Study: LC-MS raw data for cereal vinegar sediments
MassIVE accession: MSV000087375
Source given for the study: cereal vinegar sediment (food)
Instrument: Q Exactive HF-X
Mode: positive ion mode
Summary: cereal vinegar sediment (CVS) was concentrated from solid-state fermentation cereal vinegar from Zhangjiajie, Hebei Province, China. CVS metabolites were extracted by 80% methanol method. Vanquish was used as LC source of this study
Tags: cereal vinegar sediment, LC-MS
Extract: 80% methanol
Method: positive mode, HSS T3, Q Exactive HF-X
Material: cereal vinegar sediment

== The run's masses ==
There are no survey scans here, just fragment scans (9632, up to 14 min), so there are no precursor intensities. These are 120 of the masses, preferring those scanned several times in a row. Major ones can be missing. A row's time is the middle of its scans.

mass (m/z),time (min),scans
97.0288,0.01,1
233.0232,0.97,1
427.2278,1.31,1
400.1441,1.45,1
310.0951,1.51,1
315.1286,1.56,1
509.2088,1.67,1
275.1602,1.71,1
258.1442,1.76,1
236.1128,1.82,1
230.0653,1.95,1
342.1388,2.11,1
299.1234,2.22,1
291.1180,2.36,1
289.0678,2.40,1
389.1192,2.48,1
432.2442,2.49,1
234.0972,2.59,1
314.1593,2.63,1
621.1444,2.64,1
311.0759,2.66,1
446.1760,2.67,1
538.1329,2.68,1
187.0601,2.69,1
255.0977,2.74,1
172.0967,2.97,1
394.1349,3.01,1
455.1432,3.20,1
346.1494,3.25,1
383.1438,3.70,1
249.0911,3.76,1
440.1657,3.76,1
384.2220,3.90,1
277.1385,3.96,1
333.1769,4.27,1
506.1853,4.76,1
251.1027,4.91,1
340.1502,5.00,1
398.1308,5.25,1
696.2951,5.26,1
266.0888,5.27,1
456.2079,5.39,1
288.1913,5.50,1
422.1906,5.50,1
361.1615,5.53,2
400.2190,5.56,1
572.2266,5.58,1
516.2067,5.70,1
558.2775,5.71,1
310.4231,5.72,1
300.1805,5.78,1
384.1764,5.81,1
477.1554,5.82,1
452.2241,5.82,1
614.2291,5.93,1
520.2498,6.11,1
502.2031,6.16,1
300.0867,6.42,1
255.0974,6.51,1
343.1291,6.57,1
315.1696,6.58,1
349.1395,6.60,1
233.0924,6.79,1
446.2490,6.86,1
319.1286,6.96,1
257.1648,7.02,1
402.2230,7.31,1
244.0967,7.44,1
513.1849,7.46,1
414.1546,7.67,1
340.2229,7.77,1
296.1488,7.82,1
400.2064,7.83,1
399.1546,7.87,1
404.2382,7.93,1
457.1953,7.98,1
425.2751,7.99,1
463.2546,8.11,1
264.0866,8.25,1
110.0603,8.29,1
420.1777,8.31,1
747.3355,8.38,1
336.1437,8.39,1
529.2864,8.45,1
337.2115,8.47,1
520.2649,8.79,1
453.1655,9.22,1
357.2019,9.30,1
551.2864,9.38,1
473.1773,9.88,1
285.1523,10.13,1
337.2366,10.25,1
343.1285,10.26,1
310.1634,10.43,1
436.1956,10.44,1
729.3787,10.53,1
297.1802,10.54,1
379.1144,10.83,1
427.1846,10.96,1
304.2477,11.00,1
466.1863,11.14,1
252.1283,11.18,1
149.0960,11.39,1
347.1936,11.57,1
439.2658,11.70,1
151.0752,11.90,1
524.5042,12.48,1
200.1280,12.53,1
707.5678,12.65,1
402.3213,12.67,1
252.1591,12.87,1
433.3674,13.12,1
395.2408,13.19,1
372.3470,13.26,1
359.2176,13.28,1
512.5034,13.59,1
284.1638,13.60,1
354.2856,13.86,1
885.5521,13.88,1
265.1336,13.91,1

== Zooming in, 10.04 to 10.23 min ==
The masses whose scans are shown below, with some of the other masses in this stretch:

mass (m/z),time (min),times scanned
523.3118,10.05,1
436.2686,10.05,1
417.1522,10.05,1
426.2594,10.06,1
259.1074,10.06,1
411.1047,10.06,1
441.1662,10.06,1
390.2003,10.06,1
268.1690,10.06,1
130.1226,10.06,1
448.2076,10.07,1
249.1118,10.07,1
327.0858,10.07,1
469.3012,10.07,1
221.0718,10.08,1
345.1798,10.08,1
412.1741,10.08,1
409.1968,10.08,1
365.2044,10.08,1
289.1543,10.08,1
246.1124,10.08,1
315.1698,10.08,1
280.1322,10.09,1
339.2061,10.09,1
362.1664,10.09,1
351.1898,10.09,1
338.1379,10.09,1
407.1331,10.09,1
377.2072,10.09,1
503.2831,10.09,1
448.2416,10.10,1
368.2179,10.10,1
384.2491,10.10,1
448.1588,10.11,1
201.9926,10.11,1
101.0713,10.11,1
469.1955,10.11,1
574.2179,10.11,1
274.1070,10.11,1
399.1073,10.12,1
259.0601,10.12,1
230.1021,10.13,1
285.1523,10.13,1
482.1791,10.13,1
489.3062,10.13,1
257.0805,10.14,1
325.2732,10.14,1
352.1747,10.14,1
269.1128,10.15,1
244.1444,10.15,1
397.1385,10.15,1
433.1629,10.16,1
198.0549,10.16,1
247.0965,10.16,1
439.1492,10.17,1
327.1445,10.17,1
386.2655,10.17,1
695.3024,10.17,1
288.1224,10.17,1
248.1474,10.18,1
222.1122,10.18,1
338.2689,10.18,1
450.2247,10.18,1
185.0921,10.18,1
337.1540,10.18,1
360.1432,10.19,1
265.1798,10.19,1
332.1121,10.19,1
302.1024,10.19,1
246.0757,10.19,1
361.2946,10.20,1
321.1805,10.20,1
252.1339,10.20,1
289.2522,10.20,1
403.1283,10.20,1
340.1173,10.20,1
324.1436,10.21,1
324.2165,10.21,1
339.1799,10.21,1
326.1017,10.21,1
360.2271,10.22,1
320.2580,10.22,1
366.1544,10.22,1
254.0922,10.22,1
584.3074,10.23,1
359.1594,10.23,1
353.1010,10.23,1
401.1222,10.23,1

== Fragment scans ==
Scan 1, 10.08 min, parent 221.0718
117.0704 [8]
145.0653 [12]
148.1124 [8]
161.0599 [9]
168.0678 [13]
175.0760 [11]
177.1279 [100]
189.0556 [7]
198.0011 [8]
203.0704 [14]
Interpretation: Fragments with one fitting formula: 117.0704 C9H9+. Formula: undetermined. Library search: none.

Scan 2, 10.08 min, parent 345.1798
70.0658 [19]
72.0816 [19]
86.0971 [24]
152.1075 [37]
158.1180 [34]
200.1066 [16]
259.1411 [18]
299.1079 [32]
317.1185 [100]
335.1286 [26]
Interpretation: Best ion formula, uncertain: C19H25N2O4+. This spectrum alone may not be enough to confirm it.

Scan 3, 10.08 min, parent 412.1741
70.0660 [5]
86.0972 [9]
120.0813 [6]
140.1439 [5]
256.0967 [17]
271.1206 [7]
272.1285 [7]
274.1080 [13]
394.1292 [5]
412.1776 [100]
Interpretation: Fragments with one fitting formula: 140.1439 C9H18N+, 120.0813 C8H10N+, 86.0972 C5H12N+. Commonly read as 120.0813 (phenylalanine immonium), 86.0972 (leucine or isoleucine immonium), though other structures fit. Formula: undetermined. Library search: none.

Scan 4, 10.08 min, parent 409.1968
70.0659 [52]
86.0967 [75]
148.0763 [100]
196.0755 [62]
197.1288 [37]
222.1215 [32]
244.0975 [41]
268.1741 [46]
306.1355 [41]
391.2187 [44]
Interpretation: Fragments with one fitting formula: 86.0967 C5H12N+, 70.0659 C4H8N+. Commonly read as 86.0967 (leucine or isoleucine immonium), 70.0659 (proline immonium), though other structures fit. Formula: undetermined. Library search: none.

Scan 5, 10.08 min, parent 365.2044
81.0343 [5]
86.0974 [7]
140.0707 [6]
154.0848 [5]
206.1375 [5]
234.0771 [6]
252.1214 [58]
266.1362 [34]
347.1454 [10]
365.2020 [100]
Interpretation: Fragments with one fitting formula: 81.0343 C5H5O+. Formula: undetermined. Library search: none.

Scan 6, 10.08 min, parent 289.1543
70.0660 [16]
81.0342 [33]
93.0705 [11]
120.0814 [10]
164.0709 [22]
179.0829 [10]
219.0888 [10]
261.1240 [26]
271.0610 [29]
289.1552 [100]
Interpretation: The ion is C16H21N2O3+. A better scan would help confirm this. Estimated probability 0.96.
Peak formulas, by exact mass: 289.1552 precursor; 261.1240 C14H17N2O3+; 179.0829 C9H11N2O2+; 164.0709 C9H10NO2+; 120.0814 C8H10N+; 93.0705 C7H9+; 81.0342 C5H5O+; 70.0660 C4H8N+

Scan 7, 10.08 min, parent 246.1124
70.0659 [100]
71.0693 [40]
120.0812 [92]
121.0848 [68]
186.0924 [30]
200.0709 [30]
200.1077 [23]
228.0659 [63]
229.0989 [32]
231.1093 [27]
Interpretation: The ion is C14H16NO3+. Estimated probability 0.99.
Peak formulas, by exact mass: 200.1077 C13H14NO+; 200.0709 C12H10NO2+; 186.0924 C12H12NO+; 120.0812 C8H10N+; 70.0659 C4H8N+

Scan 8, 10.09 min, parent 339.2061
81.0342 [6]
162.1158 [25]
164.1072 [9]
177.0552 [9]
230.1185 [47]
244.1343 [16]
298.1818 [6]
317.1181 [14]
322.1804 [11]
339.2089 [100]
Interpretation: Best ion formula, uncertain: C21H27N2O2+. Estimated probability 0.84.
Peak formulas, by exact mass: 339.2089 precursor; 298.1818 C19H24NO2+; 244.1343 C15H18NO2+; 230.1185 C14H16NO2+; 164.1072 C10H14NO+; 162.1158 C10H14N2+•; 81.0342 C5H5O+

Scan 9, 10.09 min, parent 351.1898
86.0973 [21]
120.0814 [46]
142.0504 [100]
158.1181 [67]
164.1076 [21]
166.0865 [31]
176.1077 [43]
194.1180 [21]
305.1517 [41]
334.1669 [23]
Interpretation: Ion C18H27N2O5+, likely [M+H]+ of C18H26N2O5; structure open. Estimated probability 0.72.
Peak formulas, by exact mass: 334.1669 C18H24NO5+; 305.1517 C16H21N2O4+; 194.1180 C11H16NO2+; 176.1077 C11H14NO+; 166.0865 C9H12NO2+; 164.1076 C10H14NO+; 158.1181 C8H16NO2+; 142.0504 C6H8NO3+; 120.0814 C8H10N+; 86.0973 C5H12N+

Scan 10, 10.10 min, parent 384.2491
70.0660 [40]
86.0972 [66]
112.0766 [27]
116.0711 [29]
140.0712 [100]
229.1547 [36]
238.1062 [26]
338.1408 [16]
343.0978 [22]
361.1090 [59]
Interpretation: Ion C19H34N3O5+, likely [M+H]+ of C19H33N3O5; structure open. Estimated probability 0.98.
Peak formulas, by exact mass: 140.0712 C7H10NO2+; 116.0711 C5H10NO2+; 112.0766 C6H10NO+; 86.0972 C5H12N+; 70.0660 C4H8N+

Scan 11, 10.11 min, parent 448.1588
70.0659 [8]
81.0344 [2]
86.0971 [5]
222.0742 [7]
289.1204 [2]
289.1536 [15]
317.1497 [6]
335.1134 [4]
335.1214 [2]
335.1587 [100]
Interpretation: Fragments with one fitting formula: 86.0971 C5H12N+, 70.0659 C4H8N+. Formula: undetermined. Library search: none.

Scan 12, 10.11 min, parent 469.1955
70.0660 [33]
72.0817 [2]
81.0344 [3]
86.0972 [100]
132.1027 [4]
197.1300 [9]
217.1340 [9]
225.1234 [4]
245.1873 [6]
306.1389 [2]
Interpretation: Fragments with one fitting formula: 86.0972 C5H12N+, 70.0660 C4H8N+. Commonly read as 86.0972 (leucine or isoleucine immonium), 70.0660 (proline immonium), though other structures fit. Formula: undetermined. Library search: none.

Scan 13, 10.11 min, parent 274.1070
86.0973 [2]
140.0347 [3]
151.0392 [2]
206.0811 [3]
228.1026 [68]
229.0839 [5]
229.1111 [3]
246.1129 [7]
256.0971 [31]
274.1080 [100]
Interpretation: The ion is C15H16NO4+. Estimated probability 1.00.
Peak formulas, by exact mass: 274.1080 precursor; 256.0971 C15H14NO3+; 246.1129 C14H16NO3+; 228.1026 C14H14NO2+; 140.0347 C6H6NO3+

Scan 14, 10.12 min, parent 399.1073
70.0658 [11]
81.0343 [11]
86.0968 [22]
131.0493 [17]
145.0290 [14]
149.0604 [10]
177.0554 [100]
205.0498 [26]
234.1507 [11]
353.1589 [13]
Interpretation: Fragments with one fitting formula: 131.0493 C9H7O+, 86.0968 C5H12N+, 81.0343 C5H5O+, 70.0658 C4H8N+. Commonly read as 86.0968 (leucine or isoleucine immonium), though other structures fit. Formula: undetermined. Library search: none.

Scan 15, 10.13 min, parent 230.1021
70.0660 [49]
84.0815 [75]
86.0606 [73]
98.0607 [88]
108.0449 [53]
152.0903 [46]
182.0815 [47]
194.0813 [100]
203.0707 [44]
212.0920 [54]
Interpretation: The ion is C10H16NO5+. Estimated probability 0.99.
Peak formulas, by exact mass: 212.0920 C10H14NO4+; 194.0813 C10H12NO3+; 182.0815 C9H12NO3+; 108.0449 C6H6NO+; 98.0607 C5H8NO+; 86.0606 C4H8NO+; 84.0815 C5H10N+; 70.0660 C4H8N+

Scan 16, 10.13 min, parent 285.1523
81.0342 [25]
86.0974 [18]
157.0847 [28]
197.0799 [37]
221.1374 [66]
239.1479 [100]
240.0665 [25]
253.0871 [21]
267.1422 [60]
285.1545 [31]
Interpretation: Mass differences fit H2O to 267.1422, CH2O2 to 239.1479, CH2O2 + H2O to 221.1374. Fragments with one fitting formula: 81.0342 C5H5O+. Formula: undetermined. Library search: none.

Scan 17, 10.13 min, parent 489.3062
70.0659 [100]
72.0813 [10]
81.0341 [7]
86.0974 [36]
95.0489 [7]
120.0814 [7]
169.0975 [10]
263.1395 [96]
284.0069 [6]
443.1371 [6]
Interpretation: Ion C26H41N4O5+, likely [M+H]+ of C26H40N4O5; structure open. Estimated probability 0.98.
Peak formulas, by exact mass: 263.1395 C14H19N2O3+; 169.0975 C8H13N2O2+; 120.0814 C8H10N+; 95.0489 C6H7O+; 86.0974 C5H12N+; 81.0341 C5H5O+; 72.0813 C4H10N+; 70.0659 C4H8N+
Candidates for C26H40N4O5 [M+H]+, with the chance of each: CCC(C)C(NC(=O)C(N)CC(C)C)C(=O)N1CCCC1C(=O)NC(Cc1ccccc1)C(=O)O (in silico) 7%; CC(C)CC(N)C(=O)NC(CC(C)C)C(=O)N1CCCC1C(=O)NC(Cc1ccccc1)C(=O)O (in silico) 5%; CCC(C)C(N)C(=O)NC(C(=O)N1CCCC1C(=O)NC(Cc1ccccc1)C(=O)O)C(C)CC (in silico) 4%; CCC(C)C(N)C(=O)NC(CC(C)C)C(=O)N1CCCC1C(=O)NC(Cc1ccccc1)C(=O)O (in silico) 3%; something else 81%

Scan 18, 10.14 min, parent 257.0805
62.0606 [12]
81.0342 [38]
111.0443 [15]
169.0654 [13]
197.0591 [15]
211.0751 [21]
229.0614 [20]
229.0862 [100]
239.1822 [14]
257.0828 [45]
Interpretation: The ion is C15H13O4+. Estimated probability 0.99.
Peak formulas, by exact mass: 257.0828 precursor; 229.0862 C14H13O3+; 169.0654 C12H9O+; 111.0443 C6H7O2+; 81.0342 C5H5O+

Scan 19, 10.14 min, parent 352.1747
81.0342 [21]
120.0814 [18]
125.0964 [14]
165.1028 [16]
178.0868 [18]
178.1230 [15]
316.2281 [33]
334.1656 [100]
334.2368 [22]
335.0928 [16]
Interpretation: Best ion formula, uncertain: C18H26NO6+. Estimated probability 0.66.
Peak formulas, by exact mass: 334.1656 C18H24NO5+; 178.1230 C11H16NO+; 178.0868 C10H12NO2+; 125.0964 C8H13O+; 120.0814 C8H10N+; 81.0342 C5H5O+
Candidates for C18H25NO6 [M+H]+, with the chance of each: Senecionine N-oxide, CC=C1CC(C)C(C)(O)C(=O)OCC2=CC[N+]3([O-])CCC(OC1=O)C23 19%; something else 81%

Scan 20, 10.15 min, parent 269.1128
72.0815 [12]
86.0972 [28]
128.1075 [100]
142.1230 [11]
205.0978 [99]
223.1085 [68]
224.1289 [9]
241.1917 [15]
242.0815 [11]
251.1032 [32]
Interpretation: The ion is C12H17N2O5+. Estimated probability 0.99.
Peak formulas, by exact mass: 251.1032 C12H15N2O4+; 223.1085 C11H15N2O3+; 205.0978 C11H13N2O2+; 128.1075 C7H14NO+; 86.0972 C5H12N+; 72.0815 C4H10N+

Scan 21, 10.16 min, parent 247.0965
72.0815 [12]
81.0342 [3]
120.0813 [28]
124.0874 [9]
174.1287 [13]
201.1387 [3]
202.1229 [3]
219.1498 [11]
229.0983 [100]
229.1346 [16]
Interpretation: Fragments with one fitting formula: 124.0874 C6H10N3+, 72.0815 C4H10N+. Formula: undetermined. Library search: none.

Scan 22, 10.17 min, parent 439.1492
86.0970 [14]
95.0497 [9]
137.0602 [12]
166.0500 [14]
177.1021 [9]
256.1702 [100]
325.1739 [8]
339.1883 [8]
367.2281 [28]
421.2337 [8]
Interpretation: Fragments with one fitting formula: 95.0497 C6H7O+, 86.0970 C5H12N+. Formula: undetermined. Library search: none.

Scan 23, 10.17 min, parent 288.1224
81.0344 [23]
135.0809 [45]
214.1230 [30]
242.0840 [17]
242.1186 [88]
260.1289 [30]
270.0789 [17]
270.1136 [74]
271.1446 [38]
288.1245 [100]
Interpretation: The ion is C16H18NO4+. Estimated probability 1.00.
Peak formulas, by exact mass: 288.1245 precursor; 270.1136 C16H16NO3+; 260.1289 C15H18NO3+; 242.1186 C15H16NO2+; 214.1230 C14H16NO+; 135.0809 C9H11O+; 81.0344 C5H5O+

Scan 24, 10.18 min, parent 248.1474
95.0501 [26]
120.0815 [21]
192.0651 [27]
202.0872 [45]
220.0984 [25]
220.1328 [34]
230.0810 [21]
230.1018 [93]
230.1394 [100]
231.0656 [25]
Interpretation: Fragments with one fitting formula: 120.0815 C8H10N+. Commonly read as 120.0815 (phenylalanine immonium), though other structures fit. Formula: undetermined. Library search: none.

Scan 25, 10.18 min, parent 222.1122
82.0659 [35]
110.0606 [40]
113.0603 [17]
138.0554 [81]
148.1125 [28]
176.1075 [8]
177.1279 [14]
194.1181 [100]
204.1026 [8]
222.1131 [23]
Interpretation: Ion C12H16NO3+, likely [M+H]+ of C12H15NO3; structure open. A better scan would help confirm this. Estimated probability 0.75.
Peak formulas, by exact mass: 222.1131 precursor; 204.1026 C12H14NO2+; 194.1181 C11H16NO2+; 176.1075 C11H14NO+; 148.1125 C10H14N+; 138.0554 C7H8NO2+; 113.0603 C6H9O2+; 110.0606 C6H8NO+; 82.0659 C5H8N+
Candidates for C12H15NO3 [M+H]+, with the chance of each: CCC(C)C1C(=O)OCc2ccc(C=O)n21 37%; Cc1ccc(C=O)n1C1C(=O)OC(C)C1C (in silico) 3%; something else 60%

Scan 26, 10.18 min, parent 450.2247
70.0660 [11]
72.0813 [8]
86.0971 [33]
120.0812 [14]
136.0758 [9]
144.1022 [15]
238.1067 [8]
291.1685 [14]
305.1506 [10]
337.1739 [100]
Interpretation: Fragments with one fitting formula: 144.1022 C7H14NO2+, 136.0758 C8H10NO+, 120.0812 C8H10N+, 86.0971 C5H12N+, 72.0813 C4H10N+. Commonly read as 86.0971 (leucine or isoleucine immonium), though other structures fit. Formula: undetermined. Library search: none.

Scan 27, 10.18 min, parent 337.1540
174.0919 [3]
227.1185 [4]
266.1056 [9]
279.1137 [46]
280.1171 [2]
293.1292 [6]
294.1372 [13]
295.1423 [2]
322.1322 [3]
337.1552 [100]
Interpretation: Ion C20H21N2O3+, likely [M+H]+ of C20H20N2O3; structure open. Estimated probability 0.94.
Peak formulas, by exact mass: 337.1552 precursor; 294.1372 C18H18N2O2+•; 293.1292 C18H17N2O2+; 279.1137 C17H15N2O2+; 266.1056 C16H14N2O2+•; 227.1185 C14H15N2O+; 174.0919 C11H12NO+

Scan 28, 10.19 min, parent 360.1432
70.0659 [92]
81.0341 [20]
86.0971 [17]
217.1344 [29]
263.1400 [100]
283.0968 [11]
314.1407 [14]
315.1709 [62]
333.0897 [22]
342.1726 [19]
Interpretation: Fragments with one fitting formula: 86.0971 C5H12N+, 81.0341 C5H5O+, 70.0659 C4H8N+. Commonly read as 86.0971 (leucine or isoleucine immonium), 70.0659 (proline immonium), though other structures fit. Formula: undetermined. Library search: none.

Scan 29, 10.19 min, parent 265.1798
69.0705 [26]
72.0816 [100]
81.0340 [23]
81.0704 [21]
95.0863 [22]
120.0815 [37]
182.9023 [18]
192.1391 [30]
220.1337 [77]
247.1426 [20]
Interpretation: Fragments with one fitting formula: 95.0863 C7H11+, 81.0704 C6H9+, 81.0340 C5H5O+, 72.0816 C4H10N+, 69.0705 C5H9+. Formula: undetermined. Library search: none.

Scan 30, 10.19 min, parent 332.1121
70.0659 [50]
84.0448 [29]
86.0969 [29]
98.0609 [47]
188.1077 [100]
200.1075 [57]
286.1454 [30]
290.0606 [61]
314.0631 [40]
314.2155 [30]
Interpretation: Fragments with one fitting formula: 98.0609 C5H8NO+, 86.0969 C5H12N+, 84.0448 C4H6NO+, 70.0659 C4H8N+. Commonly read as 86.0969 (leucine or isoleucine immonium), 84.0448 (glutamate or glutamine fragment), 70.0659 (proline immonium), though other structures fit. Formula: undetermined. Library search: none.

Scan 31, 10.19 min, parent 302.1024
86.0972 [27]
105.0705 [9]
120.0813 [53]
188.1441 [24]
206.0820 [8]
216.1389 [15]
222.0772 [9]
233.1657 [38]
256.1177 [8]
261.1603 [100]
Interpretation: Best ion formula, uncertain: C16H16NO5+. Much of the strong signal is not assigned to this ion.

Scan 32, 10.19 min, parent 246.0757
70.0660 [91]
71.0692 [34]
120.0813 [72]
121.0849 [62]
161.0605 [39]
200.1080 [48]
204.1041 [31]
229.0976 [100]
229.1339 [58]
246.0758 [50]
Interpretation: Best ion formula, uncertain: C13H12NO4+.

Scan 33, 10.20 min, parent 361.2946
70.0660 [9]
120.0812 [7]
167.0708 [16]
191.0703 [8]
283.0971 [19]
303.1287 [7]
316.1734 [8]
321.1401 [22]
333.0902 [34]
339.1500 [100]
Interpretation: Fragments with one fitting formula: 120.0812 C8H10N+, 70.0660 C4H8N+. Formula: undetermined. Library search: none.

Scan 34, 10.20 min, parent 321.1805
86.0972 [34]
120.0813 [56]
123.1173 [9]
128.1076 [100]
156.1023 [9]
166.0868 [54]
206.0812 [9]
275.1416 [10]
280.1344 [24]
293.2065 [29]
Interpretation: Ion C17H25N2O4+, likely [M+H]+ of C17H24N2O4; structure open. Estimated probability 0.94.
Peak formulas, by exact mass: 206.0812 C11H12NO3+; 166.0868 C9H12NO2+; 156.1023 C8H14NO2+; 128.1076 C7H14NO+; 123.1173 C9H15+; 120.0813 C8H10N+; 86.0972 C5H12N+
Candidates for C17H24N2O4 [M+H]+, with the chance of each: CCC(C)C(NC(C)=O)C(=O)NC(Cc1ccccc1)C(=O)O (in silico) 11%; CC(=O)NC(CC(C)C)C(=O)NC(Cc1ccccc1)C(=O)O 6%; something else 83%

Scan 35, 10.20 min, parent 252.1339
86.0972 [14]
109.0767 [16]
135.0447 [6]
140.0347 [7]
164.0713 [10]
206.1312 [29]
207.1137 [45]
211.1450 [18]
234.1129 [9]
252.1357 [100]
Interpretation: Ion C12H18N3O3+, likely [M+H]+ of C12H17N3O3; structure open. Estimated probability 0.85.
Peak formulas, by exact mass: 252.1357 precursor; 207.1137 C11H15N2O2+; 164.0713 C9H10NO2+; 140.0347 C6H6NO3+; 135.0447 C8H7O2+; 109.0767 C6H9N2+; 86.0972 C5H12N+

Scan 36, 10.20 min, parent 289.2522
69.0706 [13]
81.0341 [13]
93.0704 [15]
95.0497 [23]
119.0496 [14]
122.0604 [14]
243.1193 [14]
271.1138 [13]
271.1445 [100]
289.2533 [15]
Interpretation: Best ion formula, uncertain: C20H33O+.

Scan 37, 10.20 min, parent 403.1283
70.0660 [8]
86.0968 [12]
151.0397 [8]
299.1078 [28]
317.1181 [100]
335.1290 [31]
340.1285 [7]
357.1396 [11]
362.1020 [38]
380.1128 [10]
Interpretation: Fragments with one fitting formula: 86.0968 C5H12N+, 70.0660 C4H8N+. Formula: undetermined. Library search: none.

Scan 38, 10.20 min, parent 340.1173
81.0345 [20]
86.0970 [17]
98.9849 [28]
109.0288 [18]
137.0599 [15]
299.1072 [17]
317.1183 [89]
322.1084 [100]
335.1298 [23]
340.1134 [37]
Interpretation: Mass differences fit H2O to 322.1084. Fragments with one fitting formula: 109.0288 C6H5O2+, 86.0970 C5H12N+. Commonly read as 86.0970 (leucine or isoleucine immonium), though other structures fit. Formula: undetermined. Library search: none.

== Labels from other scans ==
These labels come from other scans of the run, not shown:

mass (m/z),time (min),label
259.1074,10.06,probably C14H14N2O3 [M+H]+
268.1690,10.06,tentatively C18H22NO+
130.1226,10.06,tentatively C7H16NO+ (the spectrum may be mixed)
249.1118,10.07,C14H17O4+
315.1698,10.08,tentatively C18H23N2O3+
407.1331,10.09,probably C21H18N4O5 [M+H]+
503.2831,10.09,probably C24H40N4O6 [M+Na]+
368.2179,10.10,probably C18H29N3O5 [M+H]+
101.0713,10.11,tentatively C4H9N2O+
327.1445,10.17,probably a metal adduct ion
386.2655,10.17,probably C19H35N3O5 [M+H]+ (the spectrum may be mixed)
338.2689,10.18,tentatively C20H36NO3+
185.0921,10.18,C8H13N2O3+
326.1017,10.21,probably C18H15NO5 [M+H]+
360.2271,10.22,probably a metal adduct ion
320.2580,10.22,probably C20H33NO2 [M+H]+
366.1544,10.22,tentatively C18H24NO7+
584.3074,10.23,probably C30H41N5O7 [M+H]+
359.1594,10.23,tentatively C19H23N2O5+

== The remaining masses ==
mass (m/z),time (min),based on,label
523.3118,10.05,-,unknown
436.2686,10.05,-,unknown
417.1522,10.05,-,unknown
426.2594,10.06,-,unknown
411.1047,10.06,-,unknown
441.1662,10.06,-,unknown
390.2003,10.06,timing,probably [M+Na]+ of the molecule that gives 368.2179 (C18H29N3O5)
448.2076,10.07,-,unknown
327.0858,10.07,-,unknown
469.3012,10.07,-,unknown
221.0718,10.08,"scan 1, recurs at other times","unknown (perhaps background, or a peak's tail)"
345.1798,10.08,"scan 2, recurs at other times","tentatively C19H25N2O4+ (perhaps background, or a peak's tail)"
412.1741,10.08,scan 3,unknown
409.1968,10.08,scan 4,unknown
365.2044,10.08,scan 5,unknown
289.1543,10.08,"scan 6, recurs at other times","probably C16H21N2O3+ (perhaps background, or a peak's tail)"
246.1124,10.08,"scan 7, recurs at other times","C14H16NO3+ (perhaps background, or a peak's tail)"
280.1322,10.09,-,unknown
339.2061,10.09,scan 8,tentatively C21H27N2O2+
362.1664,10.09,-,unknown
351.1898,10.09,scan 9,probably C18H26N2O5 [M+H]+
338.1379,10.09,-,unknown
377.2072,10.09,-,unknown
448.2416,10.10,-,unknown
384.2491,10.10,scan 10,probably C19H33N3O5 [M+H]+
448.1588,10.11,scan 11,unknown
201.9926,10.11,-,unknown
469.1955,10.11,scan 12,unknown
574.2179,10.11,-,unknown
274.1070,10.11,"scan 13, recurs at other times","C15H16NO4+ (perhaps background, or a peak's tail)"
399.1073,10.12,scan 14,unknown
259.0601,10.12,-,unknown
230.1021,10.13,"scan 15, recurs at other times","C10H16NO5+ (perhaps background, or a peak's tail)"
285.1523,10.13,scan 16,unknown
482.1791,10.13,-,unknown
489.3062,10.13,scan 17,probably C26H40N4O5 [M+H]+
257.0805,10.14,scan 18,C15H13O4+
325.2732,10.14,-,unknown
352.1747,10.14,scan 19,tentatively C18H26NO6+
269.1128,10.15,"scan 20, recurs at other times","C12H17N2O5+ (perhaps background, or a peak's tail)"
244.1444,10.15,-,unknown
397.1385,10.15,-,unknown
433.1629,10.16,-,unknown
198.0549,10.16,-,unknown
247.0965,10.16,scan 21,unknown
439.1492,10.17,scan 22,unknown
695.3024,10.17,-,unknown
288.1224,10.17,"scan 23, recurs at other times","C16H18NO4+ (perhaps background, or a peak's tail)"
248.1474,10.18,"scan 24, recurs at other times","unknown (perhaps background, or a peak's tail)"
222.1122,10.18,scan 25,probably C12H15NO3 [M+H]+
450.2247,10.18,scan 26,unknown
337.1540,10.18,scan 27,probably C20H20N2O3 [M+H]+
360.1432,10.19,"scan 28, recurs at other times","unknown (perhaps background, or a peak's tail)"
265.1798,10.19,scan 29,unknown
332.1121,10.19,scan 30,unknown
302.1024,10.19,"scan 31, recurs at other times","tentatively C16H16NO5+ (the spectrum may be mixed) (perhaps background, or a peak's tail)"
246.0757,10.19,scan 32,tentatively C13H12NO4+
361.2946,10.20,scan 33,unknown
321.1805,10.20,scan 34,probably C17H24N2O4 [M+H]+
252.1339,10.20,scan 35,probably C12H17N3O3 [M+H]+
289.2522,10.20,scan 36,tentatively C20H33O+
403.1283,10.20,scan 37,unknown
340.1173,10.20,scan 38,unknown
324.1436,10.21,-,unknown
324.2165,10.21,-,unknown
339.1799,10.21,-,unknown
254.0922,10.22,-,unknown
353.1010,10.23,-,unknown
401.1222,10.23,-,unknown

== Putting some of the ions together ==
- At 10.10 min, 2 masses probably come from one molecule, C18H29N3O5: 368.2179 [M+H]+ and 390.2003 [M+Na]+.